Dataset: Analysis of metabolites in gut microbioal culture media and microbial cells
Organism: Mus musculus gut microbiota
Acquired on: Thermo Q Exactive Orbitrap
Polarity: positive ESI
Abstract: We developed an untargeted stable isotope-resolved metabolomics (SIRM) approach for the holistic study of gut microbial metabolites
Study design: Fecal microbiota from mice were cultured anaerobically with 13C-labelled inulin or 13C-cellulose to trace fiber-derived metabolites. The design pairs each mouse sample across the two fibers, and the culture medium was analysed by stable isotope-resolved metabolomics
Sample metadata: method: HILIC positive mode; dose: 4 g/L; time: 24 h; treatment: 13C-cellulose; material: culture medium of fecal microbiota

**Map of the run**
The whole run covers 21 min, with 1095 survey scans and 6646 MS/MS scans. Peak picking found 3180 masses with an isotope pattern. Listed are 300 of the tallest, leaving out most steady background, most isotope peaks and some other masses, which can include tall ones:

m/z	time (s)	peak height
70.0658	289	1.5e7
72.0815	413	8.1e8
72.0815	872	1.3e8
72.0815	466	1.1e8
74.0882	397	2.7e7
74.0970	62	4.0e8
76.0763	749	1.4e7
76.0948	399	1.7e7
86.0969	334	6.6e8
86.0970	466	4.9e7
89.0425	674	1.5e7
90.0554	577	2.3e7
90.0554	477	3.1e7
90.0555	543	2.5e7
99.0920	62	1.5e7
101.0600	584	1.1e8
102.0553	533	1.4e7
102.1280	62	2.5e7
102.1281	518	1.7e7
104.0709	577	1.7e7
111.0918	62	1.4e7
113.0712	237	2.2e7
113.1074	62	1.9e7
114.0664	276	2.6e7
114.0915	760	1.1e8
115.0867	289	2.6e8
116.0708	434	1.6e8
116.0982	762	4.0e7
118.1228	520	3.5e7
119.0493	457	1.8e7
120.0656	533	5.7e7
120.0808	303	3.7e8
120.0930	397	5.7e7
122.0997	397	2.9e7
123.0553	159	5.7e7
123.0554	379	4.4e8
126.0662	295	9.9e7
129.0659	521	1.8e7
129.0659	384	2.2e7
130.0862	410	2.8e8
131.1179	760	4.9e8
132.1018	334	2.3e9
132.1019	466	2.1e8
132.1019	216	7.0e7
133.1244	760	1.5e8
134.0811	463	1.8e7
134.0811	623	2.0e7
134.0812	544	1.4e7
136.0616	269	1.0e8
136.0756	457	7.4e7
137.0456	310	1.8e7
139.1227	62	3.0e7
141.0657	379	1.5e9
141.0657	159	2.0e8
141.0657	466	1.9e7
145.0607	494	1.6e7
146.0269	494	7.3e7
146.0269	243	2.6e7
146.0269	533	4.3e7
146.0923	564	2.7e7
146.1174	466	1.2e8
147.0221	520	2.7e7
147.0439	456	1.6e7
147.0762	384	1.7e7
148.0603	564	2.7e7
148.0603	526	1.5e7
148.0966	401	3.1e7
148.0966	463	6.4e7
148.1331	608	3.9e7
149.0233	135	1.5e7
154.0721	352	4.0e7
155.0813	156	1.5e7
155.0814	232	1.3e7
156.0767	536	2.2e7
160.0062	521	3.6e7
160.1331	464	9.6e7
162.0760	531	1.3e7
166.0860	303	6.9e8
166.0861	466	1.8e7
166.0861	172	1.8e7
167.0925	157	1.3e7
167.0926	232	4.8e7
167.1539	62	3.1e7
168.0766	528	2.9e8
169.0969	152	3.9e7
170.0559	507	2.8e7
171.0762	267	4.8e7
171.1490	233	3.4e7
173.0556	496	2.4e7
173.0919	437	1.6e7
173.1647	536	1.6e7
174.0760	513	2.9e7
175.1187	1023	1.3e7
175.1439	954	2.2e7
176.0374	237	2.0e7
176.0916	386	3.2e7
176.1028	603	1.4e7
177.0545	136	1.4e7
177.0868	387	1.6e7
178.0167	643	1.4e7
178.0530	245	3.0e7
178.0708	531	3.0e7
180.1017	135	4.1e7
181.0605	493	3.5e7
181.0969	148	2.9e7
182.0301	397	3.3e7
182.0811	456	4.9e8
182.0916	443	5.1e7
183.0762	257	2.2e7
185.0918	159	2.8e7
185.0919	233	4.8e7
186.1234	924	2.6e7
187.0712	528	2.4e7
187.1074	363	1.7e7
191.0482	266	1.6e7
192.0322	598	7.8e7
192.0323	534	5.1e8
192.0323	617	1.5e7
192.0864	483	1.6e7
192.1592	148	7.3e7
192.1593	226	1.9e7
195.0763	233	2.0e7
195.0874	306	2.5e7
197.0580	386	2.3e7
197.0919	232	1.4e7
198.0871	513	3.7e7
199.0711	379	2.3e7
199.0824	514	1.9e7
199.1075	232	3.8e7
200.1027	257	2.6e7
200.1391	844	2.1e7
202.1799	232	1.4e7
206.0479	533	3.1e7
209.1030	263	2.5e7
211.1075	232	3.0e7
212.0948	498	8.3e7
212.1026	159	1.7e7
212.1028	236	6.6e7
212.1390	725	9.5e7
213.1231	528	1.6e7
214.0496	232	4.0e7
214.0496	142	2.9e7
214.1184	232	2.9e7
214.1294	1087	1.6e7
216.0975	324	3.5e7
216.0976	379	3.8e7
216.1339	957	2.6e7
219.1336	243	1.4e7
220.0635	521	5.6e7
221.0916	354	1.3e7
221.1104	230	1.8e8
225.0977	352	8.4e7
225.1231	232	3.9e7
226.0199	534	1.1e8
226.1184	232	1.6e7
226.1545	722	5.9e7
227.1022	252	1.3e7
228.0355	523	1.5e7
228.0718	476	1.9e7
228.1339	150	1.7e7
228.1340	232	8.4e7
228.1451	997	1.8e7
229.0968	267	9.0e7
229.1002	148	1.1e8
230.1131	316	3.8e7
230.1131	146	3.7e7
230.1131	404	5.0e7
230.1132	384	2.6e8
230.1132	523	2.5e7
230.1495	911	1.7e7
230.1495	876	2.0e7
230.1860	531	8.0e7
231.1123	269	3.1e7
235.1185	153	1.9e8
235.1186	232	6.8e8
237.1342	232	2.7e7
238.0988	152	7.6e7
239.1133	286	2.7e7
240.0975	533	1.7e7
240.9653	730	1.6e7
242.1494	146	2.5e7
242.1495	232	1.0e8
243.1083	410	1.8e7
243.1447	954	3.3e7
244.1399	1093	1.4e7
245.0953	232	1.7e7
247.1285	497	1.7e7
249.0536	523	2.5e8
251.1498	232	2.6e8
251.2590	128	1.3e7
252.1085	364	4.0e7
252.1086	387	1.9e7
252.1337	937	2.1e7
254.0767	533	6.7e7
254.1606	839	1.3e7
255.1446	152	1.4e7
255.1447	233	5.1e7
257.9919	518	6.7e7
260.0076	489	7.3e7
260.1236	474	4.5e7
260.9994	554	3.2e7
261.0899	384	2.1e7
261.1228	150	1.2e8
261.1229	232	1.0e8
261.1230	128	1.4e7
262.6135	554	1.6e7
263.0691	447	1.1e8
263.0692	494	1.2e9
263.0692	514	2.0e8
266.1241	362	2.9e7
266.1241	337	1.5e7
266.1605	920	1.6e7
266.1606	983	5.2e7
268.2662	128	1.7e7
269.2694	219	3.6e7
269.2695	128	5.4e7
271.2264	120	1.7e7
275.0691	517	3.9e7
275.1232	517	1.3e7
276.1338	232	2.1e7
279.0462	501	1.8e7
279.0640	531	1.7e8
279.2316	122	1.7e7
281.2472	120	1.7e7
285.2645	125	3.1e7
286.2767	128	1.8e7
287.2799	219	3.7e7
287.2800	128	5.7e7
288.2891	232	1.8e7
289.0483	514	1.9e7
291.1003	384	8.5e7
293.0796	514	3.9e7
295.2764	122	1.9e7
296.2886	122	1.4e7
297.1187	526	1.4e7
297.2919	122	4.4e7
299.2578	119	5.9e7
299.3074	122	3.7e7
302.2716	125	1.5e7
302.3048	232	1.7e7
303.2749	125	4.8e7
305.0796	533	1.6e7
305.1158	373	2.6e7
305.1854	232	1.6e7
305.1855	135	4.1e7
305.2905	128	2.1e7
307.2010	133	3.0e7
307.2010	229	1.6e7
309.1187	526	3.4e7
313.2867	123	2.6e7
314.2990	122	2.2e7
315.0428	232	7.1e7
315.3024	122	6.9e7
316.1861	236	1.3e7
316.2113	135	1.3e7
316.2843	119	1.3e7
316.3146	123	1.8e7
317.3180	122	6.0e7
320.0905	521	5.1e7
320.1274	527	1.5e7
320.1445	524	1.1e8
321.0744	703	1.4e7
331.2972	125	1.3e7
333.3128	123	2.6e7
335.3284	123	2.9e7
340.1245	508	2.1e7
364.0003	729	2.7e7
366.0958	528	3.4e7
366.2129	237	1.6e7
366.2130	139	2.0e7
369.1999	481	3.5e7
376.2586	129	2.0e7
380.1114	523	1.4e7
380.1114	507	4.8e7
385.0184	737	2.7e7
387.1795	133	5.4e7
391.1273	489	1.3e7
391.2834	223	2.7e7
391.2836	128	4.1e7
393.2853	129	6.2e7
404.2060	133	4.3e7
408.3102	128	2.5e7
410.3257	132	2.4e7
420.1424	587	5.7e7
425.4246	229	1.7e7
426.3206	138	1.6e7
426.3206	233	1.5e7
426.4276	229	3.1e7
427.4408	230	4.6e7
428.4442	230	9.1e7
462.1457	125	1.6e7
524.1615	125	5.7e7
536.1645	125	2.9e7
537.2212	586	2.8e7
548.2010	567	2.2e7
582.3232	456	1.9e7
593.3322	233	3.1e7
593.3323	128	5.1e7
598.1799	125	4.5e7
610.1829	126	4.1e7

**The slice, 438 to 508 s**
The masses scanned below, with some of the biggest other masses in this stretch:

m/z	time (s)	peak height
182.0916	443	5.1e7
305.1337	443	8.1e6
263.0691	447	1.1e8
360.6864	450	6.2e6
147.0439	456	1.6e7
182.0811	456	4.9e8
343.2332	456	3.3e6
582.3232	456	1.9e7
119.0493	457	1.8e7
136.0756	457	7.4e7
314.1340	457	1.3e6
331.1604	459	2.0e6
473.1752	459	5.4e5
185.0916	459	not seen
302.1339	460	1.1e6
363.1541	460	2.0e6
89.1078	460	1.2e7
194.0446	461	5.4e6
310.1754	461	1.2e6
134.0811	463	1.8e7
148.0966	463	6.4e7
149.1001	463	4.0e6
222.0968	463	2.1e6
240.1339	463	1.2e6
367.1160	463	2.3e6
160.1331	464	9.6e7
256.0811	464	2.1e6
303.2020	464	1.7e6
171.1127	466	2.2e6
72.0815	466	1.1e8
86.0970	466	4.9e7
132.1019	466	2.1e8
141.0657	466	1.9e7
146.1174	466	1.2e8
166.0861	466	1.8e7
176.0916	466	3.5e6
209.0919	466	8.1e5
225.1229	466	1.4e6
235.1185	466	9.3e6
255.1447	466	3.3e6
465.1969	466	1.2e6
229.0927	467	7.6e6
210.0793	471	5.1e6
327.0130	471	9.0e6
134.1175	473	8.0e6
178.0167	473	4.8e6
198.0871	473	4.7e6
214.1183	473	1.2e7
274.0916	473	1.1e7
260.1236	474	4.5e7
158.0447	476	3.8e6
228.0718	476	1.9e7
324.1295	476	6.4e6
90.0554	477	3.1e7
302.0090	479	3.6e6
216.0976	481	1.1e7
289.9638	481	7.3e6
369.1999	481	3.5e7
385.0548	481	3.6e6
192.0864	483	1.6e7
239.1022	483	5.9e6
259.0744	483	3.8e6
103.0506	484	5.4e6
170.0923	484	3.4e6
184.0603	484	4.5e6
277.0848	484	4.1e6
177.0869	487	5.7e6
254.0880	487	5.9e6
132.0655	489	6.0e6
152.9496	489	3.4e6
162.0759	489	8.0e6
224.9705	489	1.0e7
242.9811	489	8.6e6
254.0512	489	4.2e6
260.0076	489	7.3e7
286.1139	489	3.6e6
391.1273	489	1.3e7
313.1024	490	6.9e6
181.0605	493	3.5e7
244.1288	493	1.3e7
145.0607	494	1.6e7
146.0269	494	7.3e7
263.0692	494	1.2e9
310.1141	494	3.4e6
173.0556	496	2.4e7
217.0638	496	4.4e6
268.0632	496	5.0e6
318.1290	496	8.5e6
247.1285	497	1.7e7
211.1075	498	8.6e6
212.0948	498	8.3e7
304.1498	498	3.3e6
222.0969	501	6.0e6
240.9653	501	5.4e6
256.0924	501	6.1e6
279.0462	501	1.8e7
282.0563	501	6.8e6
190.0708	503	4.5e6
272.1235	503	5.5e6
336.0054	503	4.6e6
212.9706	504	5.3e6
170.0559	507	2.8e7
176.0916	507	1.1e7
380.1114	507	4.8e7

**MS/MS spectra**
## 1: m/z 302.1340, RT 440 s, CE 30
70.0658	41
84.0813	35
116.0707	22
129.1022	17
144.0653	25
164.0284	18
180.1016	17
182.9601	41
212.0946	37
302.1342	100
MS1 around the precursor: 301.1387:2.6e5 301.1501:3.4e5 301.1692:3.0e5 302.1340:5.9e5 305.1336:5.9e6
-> Small ions: 144.0653 C6H10NO3+, 116.0707 C5H10NO2+, 84.0813 C5H10N+, 70.0658 C4H8N+. Commonly read as 84.0813 (lysine or pipecolate immonium), 70.0658 (proline immonium), though other structures fit.

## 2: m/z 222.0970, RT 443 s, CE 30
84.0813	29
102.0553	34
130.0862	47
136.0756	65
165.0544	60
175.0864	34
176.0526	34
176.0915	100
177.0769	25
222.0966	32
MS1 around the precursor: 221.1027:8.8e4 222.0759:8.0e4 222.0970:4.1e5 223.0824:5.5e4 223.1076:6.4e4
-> Ion C8H16NO6+, likely [M+H]+ of C8H15NO6; structure open. Class: Carboxylic acids and derivatives.
Peaks: 84.0813 C5H10N+; 102.0553 C4H8NO2+; 130.0862 C6H12NO2+ (loss of C2H4O4); 176.0915 C7H14NO4+ (loss of CH2O2); 177.0769 C7H13O5+ (loss of CH3NO); 222.0966 C8H16NO6+ precursor

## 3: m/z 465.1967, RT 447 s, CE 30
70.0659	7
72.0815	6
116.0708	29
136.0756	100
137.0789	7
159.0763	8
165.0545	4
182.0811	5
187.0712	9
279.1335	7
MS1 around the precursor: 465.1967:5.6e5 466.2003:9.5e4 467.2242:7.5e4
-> Ion C21H29N4O8+, likely [M+H]+ of C21H28N4O8; structure open.
Peaks: 70.0659 C4H8N+; 72.0815 C4H10N+; 116.0708 C5H10NO2+; 136.0756 C8H10NO+; 159.0763 C6H11N2O3+; 165.0545 C9H9O3+; 182.0811 C9H12NO3+; 187.0712 C7H11N2O4+; 279.1335 C14H19N2O4+

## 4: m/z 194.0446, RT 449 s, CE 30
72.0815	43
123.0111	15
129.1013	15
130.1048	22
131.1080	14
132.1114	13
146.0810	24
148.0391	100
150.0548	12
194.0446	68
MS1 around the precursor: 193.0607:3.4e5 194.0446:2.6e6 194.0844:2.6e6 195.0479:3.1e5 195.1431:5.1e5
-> [M+H]+ of C9H7NO4; best candidate, uncertain: Dopachrome, O=C1C=C2CC(C(=O)O)NC2=CC1=O. The spectrum may be mixed.

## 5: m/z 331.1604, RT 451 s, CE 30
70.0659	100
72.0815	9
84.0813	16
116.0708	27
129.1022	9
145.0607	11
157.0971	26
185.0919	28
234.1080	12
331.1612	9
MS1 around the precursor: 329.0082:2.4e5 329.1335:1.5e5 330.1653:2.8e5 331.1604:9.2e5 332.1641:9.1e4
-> Ion C13H23N4O6+, likely [M+H]+ of C13H22N4O6; structure open.
Ranked candidates for C13H22N4O6 [M+H]+: 0.13 CC(NC(=O)CNC(=O)C(CO)NC(=O)C1CCCN1)C(=O)O (in silico); 0.87 other
Peaks: 70.0659 C4H8N+; 72.0815 C4H10N+; 84.0813 C5H10N+; 116.0708 C5H10NO2+; 129.1022 C6H13N2O+; 145.0607 C5H9N2O3+; 157.0971 C7H13N2O2+; 185.0919 C8H13N2O3+; 234.1080 C8H16N3O5+ (loss of C5H7NO); 331.1612 C13H23N4O6+ precursor

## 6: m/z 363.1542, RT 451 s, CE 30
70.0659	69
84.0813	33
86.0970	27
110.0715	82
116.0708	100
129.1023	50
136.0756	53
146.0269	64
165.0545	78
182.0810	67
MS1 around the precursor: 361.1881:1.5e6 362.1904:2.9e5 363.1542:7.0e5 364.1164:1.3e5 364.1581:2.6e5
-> [2M+H]+ of C9H11NO3; best candidate, uncertain: Tyrosine, NC(Cc1ccc(O)cc1)C(=O)O. Another ion of the same compound would help confirm this.
Peaks: 70.0659 C4H8N+; 84.0813 C5H10N+; 86.0970 C5H12N+; 116.0708 C5H10NO2+; 129.1023 C6H13N2O+; 136.0756 C8H10NO+; 165.0545 C9H9O3+; 182.0810 C9H12NO3+

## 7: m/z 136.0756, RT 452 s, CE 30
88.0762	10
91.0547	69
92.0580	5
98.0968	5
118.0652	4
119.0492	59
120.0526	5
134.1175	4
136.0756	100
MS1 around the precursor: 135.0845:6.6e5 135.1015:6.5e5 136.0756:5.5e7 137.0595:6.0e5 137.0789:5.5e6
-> The ion is C8H10NO+.
Peaks: 91.0547 C7H7+ (loss of CH3NO); 118.0652 C8H8N+ (loss of H2O); 119.0492 C8H7O+ (loss of NH3); 136.0756 C8H10NO+ precursor

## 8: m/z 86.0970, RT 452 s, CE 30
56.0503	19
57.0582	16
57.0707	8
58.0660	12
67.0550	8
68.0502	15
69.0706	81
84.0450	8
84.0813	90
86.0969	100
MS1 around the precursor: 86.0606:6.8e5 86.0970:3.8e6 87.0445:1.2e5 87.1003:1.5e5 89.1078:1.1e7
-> Ion C5H12N+, likely [M+H]+ of C5H11N; structure open.
Ranked candidates for C5H11N [M+H]+: 0.19 Piperidine, C1CCNCC1; 0.06 Cyclopentylamine, NC1CCCC1; 0.75 other
Peaks: 56.0503 C3H6N+ (loss of C2H6); 57.0707 C4H9+ (loss of CH3N); 58.0660 C3H8N+ (loss of C2H4); 69.0706 C5H9+ (loss of NH3); 86.0969 C5H12N+ precursor

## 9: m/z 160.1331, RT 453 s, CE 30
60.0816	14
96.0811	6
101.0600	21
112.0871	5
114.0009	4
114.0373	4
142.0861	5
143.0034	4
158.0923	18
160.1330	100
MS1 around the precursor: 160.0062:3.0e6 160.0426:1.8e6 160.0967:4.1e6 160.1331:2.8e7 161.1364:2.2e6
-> The ion is C8H18NO2+.
Peaks: 60.0816 C3H10N+; 96.0811 C6H10N+; 101.0600 C5H9O2+ (loss of C3H9N); 160.1330 C8H18NO2+ precursor

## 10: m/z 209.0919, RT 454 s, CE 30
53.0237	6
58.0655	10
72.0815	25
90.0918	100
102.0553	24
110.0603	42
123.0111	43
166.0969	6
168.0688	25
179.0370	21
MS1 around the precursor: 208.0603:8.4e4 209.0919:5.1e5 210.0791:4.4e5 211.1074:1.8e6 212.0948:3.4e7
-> Ion C10H13N2O3+, likely [M+H]+ of C10H12N2O3; structure open.

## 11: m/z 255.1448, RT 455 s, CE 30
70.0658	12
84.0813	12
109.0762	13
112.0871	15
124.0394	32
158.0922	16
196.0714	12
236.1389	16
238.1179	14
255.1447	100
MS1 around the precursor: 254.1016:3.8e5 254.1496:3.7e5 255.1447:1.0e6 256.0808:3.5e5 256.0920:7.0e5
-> Tentative composition C11H19N4O3+.
Peaks: 70.0658 C4H8N+; 84.0813 C5H10N+; 109.0762 C6H9N2+; 112.0871 C5H10N3+; 124.0394 C6H6NO2+; 158.0922 C6H12N3O2+ (loss of C5H7NO); 196.0714 C8H10N3O3+ (loss of C3H9N); 238.1179 C11H16N3O3+ (loss of NH3); 255.1447 C11H19N4O3+ precursor

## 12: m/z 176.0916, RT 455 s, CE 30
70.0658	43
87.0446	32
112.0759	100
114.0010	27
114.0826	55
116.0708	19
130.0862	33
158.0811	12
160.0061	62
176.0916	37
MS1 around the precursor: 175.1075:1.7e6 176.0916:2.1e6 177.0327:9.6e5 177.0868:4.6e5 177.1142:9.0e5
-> Ion C7H14NO4+, likely [M+H]+ of C7H13NO4; structure open. Class: Carboxylic acids and derivatives.
Peaks: 70.0658 C4H8N+; 87.0446 C4H7O2+ (loss of C3H7NO2); 112.0759 C6H10NO+ (loss of CH2O2 + H2O); 116.0708 C5H10NO2+ (loss of C2H4O2); 130.0862 C6H12NO2+ (loss of CH2O2); 158.0811 C7H12NO3+ (loss of H2O); 176.0916 C7H14NO4+ precursor

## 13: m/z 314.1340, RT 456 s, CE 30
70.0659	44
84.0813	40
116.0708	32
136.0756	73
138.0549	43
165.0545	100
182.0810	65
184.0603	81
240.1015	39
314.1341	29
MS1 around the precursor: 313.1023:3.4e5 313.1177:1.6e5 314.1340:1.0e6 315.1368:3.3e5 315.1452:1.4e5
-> Ion C13H20N3O6+, likely [M+NH4]+ of C13H16N2O6; structure open.
Peaks: 70.0659 C4H8N+; 84.0813 C5H10N+; 116.0708 C5H10NO2+; 136.0756 C8H10NO+; 138.0549 C7H8NO2+; 165.0545 C9H9O3+; 182.0810 C9H12NO3+; 184.0603 C8H10NO4+; 314.1341 C13H20N3O6+ precursor

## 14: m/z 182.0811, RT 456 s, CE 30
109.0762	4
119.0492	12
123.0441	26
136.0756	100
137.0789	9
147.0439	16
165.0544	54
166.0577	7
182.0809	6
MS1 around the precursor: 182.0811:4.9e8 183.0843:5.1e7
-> Elutes with scan 6, and together they fit one molecule, C9H11NO3, as [2M+H]+ there and [M+H]+ here. Level 2: Tyrosine | C9H11NO3 | [M+H]+ | NC(Cc1ccc(O)cc1)C(=O)O. Belongs to Carboxylic acids and derivatives.
Peaks: 119.0492 C8H7O+ (loss of CH5NO2); 123.0441 C7H7O2+ (loss of C2H5NO); 136.0756 C8H10NO+ (loss of CH2O2); 147.0439 C9H7O2+ (loss of H2O + NH3); 165.0544 C9H9O3+ (loss of NH3); 182.0809 C9H12NO3+ precursor

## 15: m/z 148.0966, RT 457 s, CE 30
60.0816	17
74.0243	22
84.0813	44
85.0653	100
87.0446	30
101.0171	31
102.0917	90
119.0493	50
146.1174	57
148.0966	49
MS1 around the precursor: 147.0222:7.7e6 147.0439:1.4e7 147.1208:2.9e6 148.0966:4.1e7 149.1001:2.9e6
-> The ion is C6H14NO3+.
Peaks: 60.0816 C3H10N+ (loss of C3H4O3); 74.0243 C2H4NO2+ (loss of C4H10O); 84.0813 C5H10N+ (loss of CH2O2 + H2O); 85.0653 C5H9O+ (loss of CH5NO2); 87.0446 C4H7O2+ (loss of C2H7NO); 102.0917 C5H12NO+ (loss of CH2O2); 148.0966 C6H14NO3+ precursor

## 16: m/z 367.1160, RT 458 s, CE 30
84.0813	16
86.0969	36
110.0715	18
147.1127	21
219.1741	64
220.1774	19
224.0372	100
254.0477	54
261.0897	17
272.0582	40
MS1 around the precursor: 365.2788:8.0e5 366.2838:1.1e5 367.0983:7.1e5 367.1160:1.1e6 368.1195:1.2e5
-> Small ions: 147.1127 C6H15N2O2+, 86.0969 C5H12N+, 84.0813 C5H10N+. Commonly read as 86.0969 (leucine or isoleucine immonium), 84.0813 (lysine or pipecolate immonium), though other structures fit.

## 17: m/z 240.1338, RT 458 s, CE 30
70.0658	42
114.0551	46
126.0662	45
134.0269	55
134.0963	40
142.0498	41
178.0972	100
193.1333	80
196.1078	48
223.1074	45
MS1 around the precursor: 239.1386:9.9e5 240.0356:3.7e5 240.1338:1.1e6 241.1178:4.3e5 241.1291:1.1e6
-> Tentative composition C11H18N3O3+.
Peaks: 70.0658 C4H8N+; 114.0551 C5H8NO2+; 126.0662 C5H8N3O+; 134.0963 C9H12N+; 142.0498 C6H8NO3+ (loss of C5H10N2); 178.0972 C9H12N3O+ (loss of C2H6O2); 196.1078 C9H14N3O2+ (loss of C2H4O); 223.1074 C11H15N2O3+ (loss of NH3)

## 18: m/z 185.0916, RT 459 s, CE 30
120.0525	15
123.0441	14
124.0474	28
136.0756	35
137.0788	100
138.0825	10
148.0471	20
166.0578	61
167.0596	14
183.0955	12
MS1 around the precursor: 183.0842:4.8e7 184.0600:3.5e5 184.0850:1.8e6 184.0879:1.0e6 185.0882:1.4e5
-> Tentative composition C8H13N2O3+. This spectrum alone may not be enough to confirm it. Much of the strong signal is not assigned to this ion.

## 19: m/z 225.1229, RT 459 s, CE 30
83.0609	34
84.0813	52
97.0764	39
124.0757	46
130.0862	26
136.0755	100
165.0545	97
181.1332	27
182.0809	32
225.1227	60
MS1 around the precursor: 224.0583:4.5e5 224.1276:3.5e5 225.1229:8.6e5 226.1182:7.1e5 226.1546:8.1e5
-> Ion C11H17N2O3+, likely [M+H]+ of C11H16N2O3; structure open.
Peaks: 83.0609 C4H7N2+; 84.0813 C5H10N+; 97.0764 C5H9N2+; 124.0757 C7H10NO+; 130.0862 C6H12NO2+ (loss of C5H5NO); 136.0755 C8H10NO+ (loss of C3H7NO2); 165.0545 C9H9O3+ (loss of C2H8N2); 181.1332 C10H17N2O+ (loss of CO2); 182.0809 C9H12NO3+ (loss of C2H5N); 225.1227 C11H17N2O3+ precursor

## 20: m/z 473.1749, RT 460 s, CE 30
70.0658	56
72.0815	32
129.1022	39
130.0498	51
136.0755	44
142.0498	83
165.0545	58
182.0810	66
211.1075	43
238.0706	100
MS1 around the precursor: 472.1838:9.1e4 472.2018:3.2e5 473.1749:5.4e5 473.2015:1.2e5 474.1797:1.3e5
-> Small ions: 142.0498 C6H8NO3+, 130.0498 C5H8NO3+, 72.0815 C4H10N+, 70.0658 C4H8N+. Commonly read as 70.0658 (proline immonium), though other structures fit. Formula candidates: C20H29N2O11+, score 0.36.

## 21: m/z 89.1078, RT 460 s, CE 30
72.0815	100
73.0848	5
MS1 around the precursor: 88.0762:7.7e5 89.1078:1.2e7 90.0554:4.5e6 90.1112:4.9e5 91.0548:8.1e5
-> The ion is C4H13N2+. Class: Organonitrogen compounds. May be an in-source fragment.
Peaks: 72.0815 C4H10N+ (loss of NH3)

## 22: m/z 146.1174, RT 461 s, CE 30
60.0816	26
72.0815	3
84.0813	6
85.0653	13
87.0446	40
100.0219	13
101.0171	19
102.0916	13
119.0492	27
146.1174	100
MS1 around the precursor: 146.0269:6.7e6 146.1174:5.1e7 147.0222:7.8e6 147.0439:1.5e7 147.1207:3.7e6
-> The ion is C7H16NO2+.
Peaks: 60.0816 C3H10N+ (loss of C4H6O2); 72.0815 C4H10N+ (loss of C3H6O2); 84.0813 C5H10N+ (loss of C2H6O2); 85.0653 C5H9O+ (loss of C2H7NO); 87.0446 C4H7O2+ (loss of C3H9N); 102.0916 C5H12NO+ (loss of C2H4O); 146.1174 C7H16NO2+ precursor

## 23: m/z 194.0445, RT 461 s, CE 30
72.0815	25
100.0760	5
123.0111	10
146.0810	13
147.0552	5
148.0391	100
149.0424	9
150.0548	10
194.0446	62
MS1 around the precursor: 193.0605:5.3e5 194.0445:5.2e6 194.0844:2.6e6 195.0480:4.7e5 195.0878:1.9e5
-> [M+H]+ of C9H7NO4, probably Dopachrome, O=C1C=C2CC(C(=O)O)NC2=CC1=O.
Ranked candidates for C9H7NO4 [M+H]+: 0.71 Dopachrome, O=C1C=C2CC(C(=O)O)NC2=CC1=O; 0.29 other
Peaks: 148.0391 C8H6NO2+ (loss of CH2O2); 150.0548 C8H8NO2+ (loss of CO2); 194.0446 C9H8NO4+ precursor

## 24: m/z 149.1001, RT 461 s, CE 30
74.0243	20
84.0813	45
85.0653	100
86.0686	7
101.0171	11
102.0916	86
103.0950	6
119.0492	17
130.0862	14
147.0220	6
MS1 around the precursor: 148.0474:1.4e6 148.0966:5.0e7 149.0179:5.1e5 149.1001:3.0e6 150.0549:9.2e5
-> The ion is C6H14NO3+. What was isolated is the M+1 isotope of that ion.

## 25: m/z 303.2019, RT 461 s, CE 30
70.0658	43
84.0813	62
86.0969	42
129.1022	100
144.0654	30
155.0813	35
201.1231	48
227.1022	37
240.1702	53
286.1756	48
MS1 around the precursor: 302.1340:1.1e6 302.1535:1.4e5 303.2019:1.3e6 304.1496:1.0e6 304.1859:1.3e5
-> The ion is C13H27N4O4+.
Peaks: 70.0658 C4H8N+; 84.0813 C5H10N+; 86.0969 C5H12N+; 129.1022 C6H13N2O+; 144.0654 C6H10NO3+; 155.0813 C7H11N2O2+; 201.1231 C9H17N2O3+; 240.1702 C12H22N3O2+ (loss of CH5NO2); 286.1756 C13H24N3O4+ (loss of NH3)

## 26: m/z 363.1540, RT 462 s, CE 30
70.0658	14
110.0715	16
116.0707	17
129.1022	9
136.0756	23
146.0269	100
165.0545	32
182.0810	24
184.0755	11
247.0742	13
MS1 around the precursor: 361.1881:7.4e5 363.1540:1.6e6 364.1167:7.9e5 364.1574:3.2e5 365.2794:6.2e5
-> Elutes with scan 14, and the two masses fit one molecule, C9H11NO3, as [M+H]+ there and [2M+H]+ here. The ion is then C18H23N2O6+.

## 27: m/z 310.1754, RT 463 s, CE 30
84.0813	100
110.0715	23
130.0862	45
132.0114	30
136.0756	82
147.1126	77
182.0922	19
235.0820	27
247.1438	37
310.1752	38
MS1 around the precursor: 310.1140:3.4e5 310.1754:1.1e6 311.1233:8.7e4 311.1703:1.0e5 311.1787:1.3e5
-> Ion C15H24N3O4+, likely [M+H]+ of C15H23N3O4; structure open. Class: Carboxylic acids and derivatives.
Ranked candidates for C15H23N3O4 [M+H]+: 0.08 tyrosyllysine, NCCCCC(NC(=O)C(N)Cc1ccc(O)cc1)C(=O)O; 0.05 NC(CCCCNC(=O)C(N)Cc1ccc(O)cc1)C(=O)O (in silico); 0.87 other
Peaks: 84.0813 C5H10N+; 110.0715 C5H8N3+; 130.0862 C6H12NO2+; 136.0756 C8H10NO+; 147.1126 C6H15N2O2+; 182.0922 C8H12N3O2+; 247.1438 C14H19N2O2+ (loss of CH5NO2); 310.1752 C15H24N3O4+ precursor

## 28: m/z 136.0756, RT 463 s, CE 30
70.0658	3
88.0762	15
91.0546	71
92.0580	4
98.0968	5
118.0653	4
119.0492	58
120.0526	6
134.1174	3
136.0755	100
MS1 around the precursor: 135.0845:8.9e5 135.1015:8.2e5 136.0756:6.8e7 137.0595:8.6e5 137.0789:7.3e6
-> Elutes with scan 14, which has this ion among its fragments, so it may be a piece broken off in the ion source. From this scan alone: The ion is C8H10NO+.
Peaks: 70.0658 C4H8N+ (loss of C4H2O); 91.0546 C7H7+ (loss of CH3NO); 118.0653 C8H8N+ (loss of H2O); 119.0492 C8H7O+ (loss of NH3); 136.0755 C8H10NO+ precursor

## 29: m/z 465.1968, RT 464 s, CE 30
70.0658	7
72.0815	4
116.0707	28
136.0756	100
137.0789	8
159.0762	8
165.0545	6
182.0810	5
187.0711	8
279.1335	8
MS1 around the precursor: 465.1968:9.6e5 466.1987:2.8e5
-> Ion C21H29N4O8+, likely [M+H]+ of C21H28N4O8; structure open.
Peaks: 70.0658 C4H8N+; 72.0815 C4H10N+; 116.0707 C5H10NO2+; 136.0756 C8H10NO+; 159.0762 C6H11N2O3+; 165.0545 C9H9O3+; 182.0810 C9H12NO3+; 187.0711 C7H11N2O4+; 279.1335 C14H19N2O4+

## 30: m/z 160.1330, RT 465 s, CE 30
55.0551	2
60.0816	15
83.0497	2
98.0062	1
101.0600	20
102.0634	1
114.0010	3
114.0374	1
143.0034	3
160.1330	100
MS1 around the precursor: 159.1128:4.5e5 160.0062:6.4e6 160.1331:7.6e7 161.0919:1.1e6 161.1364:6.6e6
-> The ion is C8H18NO2+.
Peaks: 55.0551 C4H7+; 60.0816 C3H10N+; 83.0497 C5H7O+; 101.0600 C5H9O2+ (loss of C3H9N); 160.1330 C8H18NO2+ precursor

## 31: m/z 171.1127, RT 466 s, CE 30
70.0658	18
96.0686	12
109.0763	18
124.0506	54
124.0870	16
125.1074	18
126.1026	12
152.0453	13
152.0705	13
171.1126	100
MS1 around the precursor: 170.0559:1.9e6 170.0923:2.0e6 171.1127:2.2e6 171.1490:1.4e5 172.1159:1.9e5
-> Ion C8H15N2O2+, likely [M+H]+ of C8H14N2O2; structure open.

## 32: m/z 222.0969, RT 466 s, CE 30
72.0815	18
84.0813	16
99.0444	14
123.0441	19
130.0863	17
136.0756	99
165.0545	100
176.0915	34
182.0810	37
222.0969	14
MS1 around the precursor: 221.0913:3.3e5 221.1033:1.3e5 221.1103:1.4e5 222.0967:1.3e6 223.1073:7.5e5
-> Ion C8H16NO6+, likely [M+H]+ of C8H15NO6; structure open.

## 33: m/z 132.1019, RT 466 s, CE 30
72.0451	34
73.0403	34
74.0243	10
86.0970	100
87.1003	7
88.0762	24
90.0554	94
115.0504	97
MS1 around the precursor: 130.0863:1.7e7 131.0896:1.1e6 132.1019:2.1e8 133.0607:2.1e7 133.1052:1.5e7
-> Ion C6H14NO2+, likely [M+H]+ of C6H13NO2; structure open. Class: Carboxylic acids and derivatives.
Peaks: 72.0451 C3H6NO+ (loss of C3H8O); 74.0243 C2H4NO2+ (loss of C4H10); 86.0970 C5H12N+ (loss of CH2O2); 88.0762 C4H10NO+ (loss of C2H4O); 90.0554 C3H8NO2+ (loss of C3H6)

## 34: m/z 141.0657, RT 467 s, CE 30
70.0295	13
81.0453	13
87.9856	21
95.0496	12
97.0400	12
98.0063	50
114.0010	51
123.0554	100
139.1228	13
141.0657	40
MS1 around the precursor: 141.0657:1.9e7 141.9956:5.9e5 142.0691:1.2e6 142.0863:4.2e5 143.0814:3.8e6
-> Ion C6H9N2O2+, likely [M+H]+ of C6H8N2O2; structure open.
Peaks: 70.0295 C3H4NO+ (loss of C3H5NO); 81.0453 C4H5N2+ (loss of C2H4O2); 97.0400 C4H5N2O+ (loss of C2H4O); 123.0554 C6H7N2O+ (loss of H2O); 141.0657 C6H9N2O2+ precursor

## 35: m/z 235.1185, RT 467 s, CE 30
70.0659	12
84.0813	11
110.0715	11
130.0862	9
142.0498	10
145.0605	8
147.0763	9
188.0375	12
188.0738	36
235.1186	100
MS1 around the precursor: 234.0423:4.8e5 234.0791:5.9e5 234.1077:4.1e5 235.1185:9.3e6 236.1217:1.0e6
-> Tentative composition C11H15N4O2+. This spectrum alone may not be enough to confirm it.

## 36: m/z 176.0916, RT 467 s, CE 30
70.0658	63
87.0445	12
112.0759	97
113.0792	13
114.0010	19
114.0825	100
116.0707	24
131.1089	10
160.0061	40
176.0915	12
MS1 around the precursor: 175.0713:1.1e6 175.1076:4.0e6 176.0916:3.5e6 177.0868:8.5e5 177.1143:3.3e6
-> Ion C7H14NO4+, likely [M+H]+ of C7H13NO4; structure open. Class: Carboxylic acids and derivatives.
Peaks: 70.0658 C4H8N+; 87.0445 C4H7O2+ (loss of C3H7NO2); 112.0759 C6H10NO+ (loss of CH2O2 + H2O); 116.0707 C5H10NO2+ (loss of C2H4O2); 176.0915 C7H14NO4+ precursor

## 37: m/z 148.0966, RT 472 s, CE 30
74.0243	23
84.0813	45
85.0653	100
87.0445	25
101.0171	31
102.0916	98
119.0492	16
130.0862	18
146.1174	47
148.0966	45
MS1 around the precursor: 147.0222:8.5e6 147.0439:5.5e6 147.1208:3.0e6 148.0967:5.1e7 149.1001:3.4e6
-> The ion is C6H14NO3+.
Peaks: 74.0243 C2H4NO2+ (loss of C4H10O); 84.0813 C5H10N+ (loss of CH2O2 + H2O); 85.0653 C5H9O+ (loss of CH5NO2); 87.0445 C4H7O2+ (loss of C2H7NO); 102.0916 C5H12NO+ (loss of CH2O2); 130.0862 C6H12NO2+ (loss of H2O); 148.0966 C6H14NO3+ precursor

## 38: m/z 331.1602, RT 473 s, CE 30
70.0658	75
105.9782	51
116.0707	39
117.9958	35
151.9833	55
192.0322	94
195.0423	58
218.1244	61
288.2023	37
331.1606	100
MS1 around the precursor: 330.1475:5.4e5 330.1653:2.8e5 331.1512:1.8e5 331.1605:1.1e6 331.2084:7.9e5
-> Ion C13H23N4O6+, likely [M+H]+ of C13H22N4O6; structure open. This scan alone may not settle the call. The spectrum may be mixed.
Peaks: 70.0658 C4H8N+; 105.9782 CNO5+; 116.0707 C5H10NO2+; 331.1606 C13H23N4O6+ precursor

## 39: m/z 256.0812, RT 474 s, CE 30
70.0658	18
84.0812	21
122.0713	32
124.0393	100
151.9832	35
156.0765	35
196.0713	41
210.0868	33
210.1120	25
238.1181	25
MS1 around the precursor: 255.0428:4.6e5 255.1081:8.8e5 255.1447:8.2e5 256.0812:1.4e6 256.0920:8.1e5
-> Tentative composition C11H14NO6+. Another ion of the same compound would help confirm this.

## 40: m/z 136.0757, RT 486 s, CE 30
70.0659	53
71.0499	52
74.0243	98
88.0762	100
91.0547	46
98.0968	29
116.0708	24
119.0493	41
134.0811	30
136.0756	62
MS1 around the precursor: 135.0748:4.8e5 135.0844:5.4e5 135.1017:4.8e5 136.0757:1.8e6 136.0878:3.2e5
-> This mass peaks at the same time as that of scan 14, whose fragments include this mass, so it may be a piece formed before the scan. Going by this scan only: The ion is C8H10NO+.

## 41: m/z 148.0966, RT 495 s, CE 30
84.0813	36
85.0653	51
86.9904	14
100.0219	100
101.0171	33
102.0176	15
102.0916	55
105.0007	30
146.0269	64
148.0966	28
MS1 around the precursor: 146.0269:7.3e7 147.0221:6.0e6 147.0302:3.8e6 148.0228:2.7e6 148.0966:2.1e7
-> The ion is C6H14NO3+. Much of the strong signal is not assigned to this ion.

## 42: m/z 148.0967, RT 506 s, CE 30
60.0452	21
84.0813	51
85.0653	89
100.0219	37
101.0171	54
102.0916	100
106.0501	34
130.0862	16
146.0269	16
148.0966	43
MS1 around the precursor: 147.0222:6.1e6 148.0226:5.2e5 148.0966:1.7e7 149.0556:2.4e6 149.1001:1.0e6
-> The ion is C6H14NO3+. Class: Carboxylic acids and derivatives.
Peaks: 60.0452 C2H6NO+ (loss of C4H8O2); 84.0813 C5H10N+ (loss of CH2O2 + H2O); 85.0653 C5H9O+ (loss of CH5NO2); 102.0916 C5H12NO+ (loss of CH2O2); 106.0501 C3H8NO3+ (loss of C3H6); 130.0862 C6H12NO2+ (loss of H2O); 148.0966 C6H14NO3+ precursor

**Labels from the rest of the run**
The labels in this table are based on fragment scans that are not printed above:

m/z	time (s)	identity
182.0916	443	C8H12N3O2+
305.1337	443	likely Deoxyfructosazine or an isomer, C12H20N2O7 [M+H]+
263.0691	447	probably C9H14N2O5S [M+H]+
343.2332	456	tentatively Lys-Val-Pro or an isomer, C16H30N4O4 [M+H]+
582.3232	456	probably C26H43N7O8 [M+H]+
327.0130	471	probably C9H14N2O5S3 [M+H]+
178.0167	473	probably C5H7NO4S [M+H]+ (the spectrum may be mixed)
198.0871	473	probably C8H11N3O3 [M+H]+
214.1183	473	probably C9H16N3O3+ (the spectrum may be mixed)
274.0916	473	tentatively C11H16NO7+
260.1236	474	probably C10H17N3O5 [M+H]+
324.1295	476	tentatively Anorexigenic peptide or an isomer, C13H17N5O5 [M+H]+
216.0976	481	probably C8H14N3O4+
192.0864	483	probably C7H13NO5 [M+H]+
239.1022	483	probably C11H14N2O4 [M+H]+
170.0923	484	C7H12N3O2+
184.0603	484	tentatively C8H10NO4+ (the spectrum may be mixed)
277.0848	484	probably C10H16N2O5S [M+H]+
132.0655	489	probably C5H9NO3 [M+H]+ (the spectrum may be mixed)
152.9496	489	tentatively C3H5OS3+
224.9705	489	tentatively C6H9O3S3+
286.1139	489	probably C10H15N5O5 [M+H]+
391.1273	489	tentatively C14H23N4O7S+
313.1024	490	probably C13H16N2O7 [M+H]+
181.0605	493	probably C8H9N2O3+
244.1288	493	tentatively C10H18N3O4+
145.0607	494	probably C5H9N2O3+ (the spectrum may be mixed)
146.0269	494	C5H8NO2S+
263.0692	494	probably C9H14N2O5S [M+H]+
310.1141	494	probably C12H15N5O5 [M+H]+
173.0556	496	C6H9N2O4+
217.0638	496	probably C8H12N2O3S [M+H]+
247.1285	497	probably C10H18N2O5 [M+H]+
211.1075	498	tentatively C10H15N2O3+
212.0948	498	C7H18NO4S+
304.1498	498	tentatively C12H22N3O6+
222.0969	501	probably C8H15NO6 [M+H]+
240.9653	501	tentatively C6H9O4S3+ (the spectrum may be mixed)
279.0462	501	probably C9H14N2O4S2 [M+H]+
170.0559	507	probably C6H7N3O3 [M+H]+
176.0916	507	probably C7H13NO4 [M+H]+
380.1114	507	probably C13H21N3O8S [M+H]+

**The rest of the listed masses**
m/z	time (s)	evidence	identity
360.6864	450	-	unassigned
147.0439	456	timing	probably an in-source fragment of the molecule that gives 182.0811 (putatively Tyrosine)
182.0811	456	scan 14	putatively Tyrosine, C9H11NO3 [M+H]+
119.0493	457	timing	probably an in-source fragment of the molecule that gives 182.0811 (putatively Tyrosine)
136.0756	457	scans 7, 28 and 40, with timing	C8H10NO+, probably an in-source fragment of the molecule that gives 182.0811 (putatively Tyrosine)
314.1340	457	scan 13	probably C13H16N2O6 [M+NH4]+
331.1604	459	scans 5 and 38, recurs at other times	probably C13H22N4O6 [M+H]+ (perhaps background, or a peak's tail)
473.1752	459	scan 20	unassigned
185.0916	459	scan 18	tentatively C8H13N2O3+ (the spectrum may be mixed) (not in the survey scan, so doubtful)
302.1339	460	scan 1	unassigned
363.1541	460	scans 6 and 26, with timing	probably [2M+H]+ of the molecule that gives 182.0811 (putatively Tyrosine)
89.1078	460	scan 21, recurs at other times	C4H13N2+ (perhaps background, or a peak's tail)
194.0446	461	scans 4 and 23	likely Dopachrome, C9H7NO4 [M+H]+
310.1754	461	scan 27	probably C15H23N3O4 [M+H]+
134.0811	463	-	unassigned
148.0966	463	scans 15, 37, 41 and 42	C6H14NO3+
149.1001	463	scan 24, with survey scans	probably an isotope peak of 148.0966
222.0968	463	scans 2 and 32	probably C8H15NO6 [M+H]+
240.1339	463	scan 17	tentatively C11H18N3O3+
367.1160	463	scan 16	unassigned
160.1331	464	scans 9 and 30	C8H18NO2+
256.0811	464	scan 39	tentatively C11H14NO6+
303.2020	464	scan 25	C13H27N4O4+
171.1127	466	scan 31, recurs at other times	probably C8H14N2O2 [M+H]+ (perhaps background, or a peak's tail)
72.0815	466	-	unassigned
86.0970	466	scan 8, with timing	C5H12N+, probably an in-source fragment of the molecule that gives 132.1019 (C6H13NO2)
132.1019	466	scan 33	probably C6H13NO2 [M+H]+
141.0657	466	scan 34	probably C6H8N2O2 [M+H]+
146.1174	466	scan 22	C7H16NO2+
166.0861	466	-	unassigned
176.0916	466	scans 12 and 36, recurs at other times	probably C7H13NO4 [M+H]+ (perhaps background, or a peak's tail)
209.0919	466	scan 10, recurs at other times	probably C10H12N2O3 [M+H]+ (perhaps background, or a peak's tail)
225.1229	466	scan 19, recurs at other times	probably C11H16N2O3 [M+H]+ (perhaps background, or a peak's tail)
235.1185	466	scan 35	tentatively C11H15N4O2+
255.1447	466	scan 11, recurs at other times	tentatively C11H19N4O3+ (perhaps background, or a peak's tail)
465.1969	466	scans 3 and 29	probably C21H28N4O8 [M+H]+
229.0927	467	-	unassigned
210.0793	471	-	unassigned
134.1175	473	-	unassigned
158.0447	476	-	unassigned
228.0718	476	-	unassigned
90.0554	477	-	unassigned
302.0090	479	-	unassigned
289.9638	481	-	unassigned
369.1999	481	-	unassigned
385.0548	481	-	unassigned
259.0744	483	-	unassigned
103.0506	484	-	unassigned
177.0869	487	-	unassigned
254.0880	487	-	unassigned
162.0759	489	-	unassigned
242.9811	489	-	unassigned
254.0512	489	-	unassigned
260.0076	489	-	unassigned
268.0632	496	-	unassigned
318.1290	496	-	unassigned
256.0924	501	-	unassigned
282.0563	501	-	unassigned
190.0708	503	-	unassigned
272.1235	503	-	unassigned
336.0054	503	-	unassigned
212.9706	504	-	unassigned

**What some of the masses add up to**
- At 456 s, 5 masses probably come from one molecule, putatively Tyrosine (C9H11NO3): 182.0811 [M+H]+, 363.1541 [2M+H]+, 119.0493 fragment, 136.0756 fragment and 147.0439 fragment.
- At 466 s, 2 masses probably come from one molecule, C6H13NO2: 132.1019 [M+H]+ and 86.0970 fragment.